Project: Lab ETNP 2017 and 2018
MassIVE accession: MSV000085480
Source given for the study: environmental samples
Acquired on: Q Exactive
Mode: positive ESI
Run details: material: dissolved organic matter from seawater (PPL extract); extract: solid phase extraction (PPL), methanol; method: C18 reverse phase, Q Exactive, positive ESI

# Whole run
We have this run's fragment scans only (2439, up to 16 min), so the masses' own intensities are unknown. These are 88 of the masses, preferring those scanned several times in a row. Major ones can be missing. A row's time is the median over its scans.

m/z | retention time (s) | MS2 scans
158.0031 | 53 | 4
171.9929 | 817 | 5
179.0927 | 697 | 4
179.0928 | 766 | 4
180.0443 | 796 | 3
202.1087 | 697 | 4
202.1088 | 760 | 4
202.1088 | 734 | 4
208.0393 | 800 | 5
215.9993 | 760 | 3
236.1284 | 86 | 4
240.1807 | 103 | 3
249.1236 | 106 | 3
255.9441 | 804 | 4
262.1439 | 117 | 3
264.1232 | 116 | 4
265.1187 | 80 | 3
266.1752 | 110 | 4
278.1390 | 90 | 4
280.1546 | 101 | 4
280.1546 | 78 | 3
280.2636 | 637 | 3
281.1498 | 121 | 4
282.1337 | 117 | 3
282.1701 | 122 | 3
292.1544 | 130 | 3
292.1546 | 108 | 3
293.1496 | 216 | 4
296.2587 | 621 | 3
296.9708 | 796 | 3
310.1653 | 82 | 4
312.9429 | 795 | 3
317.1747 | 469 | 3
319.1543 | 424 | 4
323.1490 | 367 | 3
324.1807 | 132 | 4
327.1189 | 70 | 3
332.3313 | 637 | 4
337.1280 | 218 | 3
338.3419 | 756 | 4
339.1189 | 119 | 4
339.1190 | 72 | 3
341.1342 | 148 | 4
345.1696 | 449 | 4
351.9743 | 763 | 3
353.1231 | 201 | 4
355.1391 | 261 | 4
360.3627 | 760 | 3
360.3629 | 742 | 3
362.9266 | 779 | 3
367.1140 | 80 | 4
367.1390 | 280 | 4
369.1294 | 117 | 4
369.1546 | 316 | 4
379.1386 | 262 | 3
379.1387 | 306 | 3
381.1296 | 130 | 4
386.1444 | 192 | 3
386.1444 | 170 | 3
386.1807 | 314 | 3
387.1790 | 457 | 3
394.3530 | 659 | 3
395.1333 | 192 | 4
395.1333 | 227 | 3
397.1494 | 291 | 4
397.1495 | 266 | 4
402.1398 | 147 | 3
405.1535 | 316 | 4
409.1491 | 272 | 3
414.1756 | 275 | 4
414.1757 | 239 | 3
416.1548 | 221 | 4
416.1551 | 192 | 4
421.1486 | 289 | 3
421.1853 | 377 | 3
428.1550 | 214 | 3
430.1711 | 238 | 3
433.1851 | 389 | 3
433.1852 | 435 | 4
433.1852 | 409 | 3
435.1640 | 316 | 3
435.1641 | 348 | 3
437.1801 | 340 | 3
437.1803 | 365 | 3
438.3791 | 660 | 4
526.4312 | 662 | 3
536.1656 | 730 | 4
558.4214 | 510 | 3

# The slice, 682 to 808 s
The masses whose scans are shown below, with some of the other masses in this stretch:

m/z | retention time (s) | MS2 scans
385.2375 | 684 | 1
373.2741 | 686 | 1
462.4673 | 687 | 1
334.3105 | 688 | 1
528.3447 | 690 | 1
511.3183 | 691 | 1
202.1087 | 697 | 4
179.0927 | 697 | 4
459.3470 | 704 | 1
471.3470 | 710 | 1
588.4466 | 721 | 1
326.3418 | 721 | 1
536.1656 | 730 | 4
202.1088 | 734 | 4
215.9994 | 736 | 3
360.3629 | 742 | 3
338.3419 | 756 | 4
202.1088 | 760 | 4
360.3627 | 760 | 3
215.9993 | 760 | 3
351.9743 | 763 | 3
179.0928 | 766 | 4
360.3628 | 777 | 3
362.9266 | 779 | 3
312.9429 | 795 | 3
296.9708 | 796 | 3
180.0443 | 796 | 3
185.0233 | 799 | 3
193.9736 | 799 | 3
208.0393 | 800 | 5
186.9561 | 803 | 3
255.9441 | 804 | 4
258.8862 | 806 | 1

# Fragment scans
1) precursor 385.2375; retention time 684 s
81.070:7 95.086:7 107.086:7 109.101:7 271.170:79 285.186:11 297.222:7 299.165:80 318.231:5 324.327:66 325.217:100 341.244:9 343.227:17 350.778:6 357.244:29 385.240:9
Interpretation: Ion formula C24H33O4+; adduct and structure open. Confidence 0.97.
Fragment ions:
  81.070 C6H9+
  95.086 C7H11+
  107.086 C8H11+
  109.101 C8H13+
  271.170 C18H23O2+
  297.222 C21H29O+ (loss of C3H4O3)
  299.165 C19H23O3+ (loss of C5H10O)
  325.217 C22H29O2+ (loss of C2H4O2)
  343.227 C22H31O3+ (loss of C2H2O)
  385.240 precursor

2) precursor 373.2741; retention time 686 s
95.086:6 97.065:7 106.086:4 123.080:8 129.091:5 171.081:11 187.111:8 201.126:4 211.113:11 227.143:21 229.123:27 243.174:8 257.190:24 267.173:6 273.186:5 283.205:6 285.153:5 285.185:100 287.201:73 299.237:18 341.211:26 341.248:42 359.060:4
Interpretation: Ion C24H37O3+, likely [M+H]+ of C24H36O3; structure open. Confidence 0.80.
Fragment ions:
  95.086 C7H11+
  97.065 C6H9O+
  123.080 C8H11O+
  129.091 C7H13O2+
  171.081 C12H11O+
  227.143 C16H19O+
  229.123 C15H17O2+
  243.174 C17H23O+
  257.190 C18H25O+
  273.186 C18H25O2+
  285.185 C19H25O2+ (loss of C5H12O)
  287.201 C19H27O2+ (loss of C5H10O)
  299.237 C21H31O+ (loss of C3H6O2)
  341.248 C23H33O2+ (loss of CH4O)

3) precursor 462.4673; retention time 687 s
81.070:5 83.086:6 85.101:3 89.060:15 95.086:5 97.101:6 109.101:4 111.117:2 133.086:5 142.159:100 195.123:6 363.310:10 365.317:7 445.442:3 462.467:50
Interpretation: Ion C31H60NO+, likely [M+H]+ of C31H59NO; structure open. Confidence 0.71.
Fragment ions:
  81.070 C6H9+
  83.086 C6H11+
  95.086 C7H11+
  97.101 C7H13+
  142.159 C9H20N+
  462.467 precursor

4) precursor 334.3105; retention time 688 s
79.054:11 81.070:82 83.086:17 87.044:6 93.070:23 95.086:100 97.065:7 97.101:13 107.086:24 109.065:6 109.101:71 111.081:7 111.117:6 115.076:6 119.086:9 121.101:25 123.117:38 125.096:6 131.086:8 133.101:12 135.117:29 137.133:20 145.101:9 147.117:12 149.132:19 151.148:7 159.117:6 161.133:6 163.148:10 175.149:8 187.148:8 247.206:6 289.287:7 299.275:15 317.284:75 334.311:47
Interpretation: Ion formula C22H40NO+; adduct and structure open. Confidence 1.00.
Fragment ions:
  79.054 C6H7+
  81.070 C6H9+
  83.086 C6H11+
  93.070 C7H9+
  95.086 C7H11+
  97.065 C6H9O+
  97.101 C7H13+
  107.086 C8H11+
  109.065 C7H9O+
  109.101 C8H13+
  111.081 C7H11O+
  111.117 C8H15+
  119.086 C9H11+
  121.101 C9H13+
  123.117 C9H15+
  125.096 C8H13O+
  131.086 C10H11+
  133.101 C10H13+
  135.117 C10H15+
  137.133 C10H17+
  145.101 C11H13+
  147.117 C11H15+
  149.132 C11H17+
  151.148 C11H19+
  159.117 C12H15+
  161.133 C12H17+
  163.148 C12H19+
  175.149 C13H19+
  247.206 C17H27O+ (loss of C5H13N)
  299.275 C22H35+ (loss of H2O + NH3)
  317.284 C22H37O+ (loss of NH3)
  334.311 precursor

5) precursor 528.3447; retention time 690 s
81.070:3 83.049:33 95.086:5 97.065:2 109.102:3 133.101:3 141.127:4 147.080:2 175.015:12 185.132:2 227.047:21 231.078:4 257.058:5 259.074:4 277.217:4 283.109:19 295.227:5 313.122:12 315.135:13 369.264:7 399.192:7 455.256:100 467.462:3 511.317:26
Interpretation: Ion C28H51NO6P+, likely [M+NH4]+ of C28H47O6P; structure open. Confidence 0.92.
Fragment ions:
  83.049 C5H7O+
  95.086 C7H11+
  175.015 C6H8O4P+
  227.047 C10H12O4P+
  257.058 C11H14O5P+
  283.109 C14H20O4P+
  295.227 C18H31O3+
  315.135 C15H24O5P+
  399.192 C20H32O6P+
  455.256 C24H40O6P+ (loss of C4H11N)

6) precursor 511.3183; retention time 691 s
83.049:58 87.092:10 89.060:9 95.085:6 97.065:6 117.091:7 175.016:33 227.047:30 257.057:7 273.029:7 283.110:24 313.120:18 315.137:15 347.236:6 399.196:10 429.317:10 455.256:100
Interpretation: Appears at about the same time as scan 5, and together they fit one molecule, C28H47O6P, as [M+NH4]+ there and [M+H]+ here. The ion is then C28H48O6P+.
Fragment ions:
  83.049 C5H7O+
  95.085 C7H11+
  97.065 C6H9O+
  117.091 C6H13O2+
  175.016 C6H8O4P+
  227.047 C10H12O4P+
  257.057 C11H14O5P+
  283.110 C14H20O4P+
  313.120 C15H22O5P+
  315.137 C15H24O5P+
  347.236 C18H36O4P+
  455.256 C24H40O6P+ (loss of C4H8)

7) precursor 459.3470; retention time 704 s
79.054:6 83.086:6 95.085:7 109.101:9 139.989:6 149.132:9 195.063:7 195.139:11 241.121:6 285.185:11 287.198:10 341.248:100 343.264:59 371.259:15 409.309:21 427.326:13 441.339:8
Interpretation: Ion formula C29H47O4+; adduct and structure open. Confidence 0.95.
Fragment ions:
  79.054 C6H7+
  83.086 C6H11+
  95.085 C7H11+
  109.101 C8H13+
  149.132 C11H17+
  195.139 C12H19O2+
  285.185 C19H25O2+
  341.248 C23H33O2+
  343.264 C23H35O2+
  371.259 C24H35O3+ (loss of C5H12O)

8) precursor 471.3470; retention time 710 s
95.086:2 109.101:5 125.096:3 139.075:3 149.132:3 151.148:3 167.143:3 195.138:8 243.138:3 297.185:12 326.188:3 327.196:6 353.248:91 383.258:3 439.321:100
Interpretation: Ion formula C30H47O4+; adduct and structure open. Confidence 1.00.
Fragment ions:
  109.101 C8H13+
  195.138 C12H19O2+
  297.185 C20H25O2+
  327.196 C21H27O3+
  353.248 C24H33O2+
  439.321 C29H43O3+ (loss of CH4O)

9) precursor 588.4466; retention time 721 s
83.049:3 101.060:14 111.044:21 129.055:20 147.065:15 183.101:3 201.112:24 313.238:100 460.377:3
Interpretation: Ion C32H62NO8+, likely [M+NH4]+ of C32H58O8; structure open. Confidence 0.98.
Fragment ions:
  101.060 C5H9O2+
  111.044 C6H7O2+
  129.055 C6H9O3+
  147.065 C6H11O4+
  201.112 C10H17O4+
  313.238 C18H33O4+

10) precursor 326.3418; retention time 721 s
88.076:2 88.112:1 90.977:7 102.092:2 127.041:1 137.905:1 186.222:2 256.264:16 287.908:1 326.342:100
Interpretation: Ion C21H44NO+, likely [M+H]+ of C21H43NO; structure open. Confidence 0.97.
Fragment ions:
  88.076 C4H10NO+
  88.112 C5H14N+
  102.092 C5H12NO+
  186.222 C12H28N+
  256.264 C16H34NO+ (loss of C5H10)
  326.342 precursor
Possible structures for C21H43NO [M+H]+ (probability):
  CCCCCCCCCCCCCCCC(=O)NCC(C)CC (in silico) (0.06)
  amylamine-C16:0, CCCCCCCCCCCCCCCC(=O)NCCCCC (0.04)
  N-(3-methylbutyl)hexadecanamide, CCCCCCCCCCCCCCCC(=O)NCCC(C)C (0.03)
  not listed (0.87)

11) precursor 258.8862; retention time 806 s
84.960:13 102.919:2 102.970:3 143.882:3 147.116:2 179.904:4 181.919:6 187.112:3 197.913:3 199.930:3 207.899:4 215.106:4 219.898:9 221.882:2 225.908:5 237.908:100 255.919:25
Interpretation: Likely inorganic or metal-containing ion. Confidence 0.80.

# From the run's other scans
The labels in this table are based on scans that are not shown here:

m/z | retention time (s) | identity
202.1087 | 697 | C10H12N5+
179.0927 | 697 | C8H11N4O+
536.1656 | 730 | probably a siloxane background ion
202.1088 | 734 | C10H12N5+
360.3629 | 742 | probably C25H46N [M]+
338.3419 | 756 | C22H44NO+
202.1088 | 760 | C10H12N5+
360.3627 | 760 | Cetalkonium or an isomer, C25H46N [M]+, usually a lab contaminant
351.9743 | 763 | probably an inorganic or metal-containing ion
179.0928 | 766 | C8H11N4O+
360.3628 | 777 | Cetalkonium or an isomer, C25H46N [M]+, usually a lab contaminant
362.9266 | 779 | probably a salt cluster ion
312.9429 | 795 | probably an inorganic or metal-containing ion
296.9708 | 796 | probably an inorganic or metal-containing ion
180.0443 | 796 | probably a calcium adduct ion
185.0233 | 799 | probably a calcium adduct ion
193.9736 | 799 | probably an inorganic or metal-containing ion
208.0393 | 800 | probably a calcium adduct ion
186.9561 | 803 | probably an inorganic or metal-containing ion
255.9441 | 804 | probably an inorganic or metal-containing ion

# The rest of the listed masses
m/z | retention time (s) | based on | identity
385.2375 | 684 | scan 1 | C24H33O4+
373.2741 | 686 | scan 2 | probably C24H36O3 [M+H]+
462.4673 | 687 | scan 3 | probably C31H59NO [M+H]+
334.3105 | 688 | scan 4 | C22H40NO+
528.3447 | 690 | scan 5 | probably C28H47O6P [M+NH4]+
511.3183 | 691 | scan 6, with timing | probably [M+H]+ of the molecule that gives 528.3447 (C28H47O6P)
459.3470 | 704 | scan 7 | C29H47O4+
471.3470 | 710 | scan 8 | C30H47O4+
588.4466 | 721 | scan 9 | probably C32H58O8 [M+NH4]+
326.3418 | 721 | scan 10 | probably C21H43NO [M+H]+
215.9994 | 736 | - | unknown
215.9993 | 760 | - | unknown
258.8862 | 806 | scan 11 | probably an inorganic or metal-containing ion

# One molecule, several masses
- At 690 s, 2 masses probably come from one molecule, C28H47O6P: 528.3447 [M+NH4]+ and 511.3183 [M+H]+.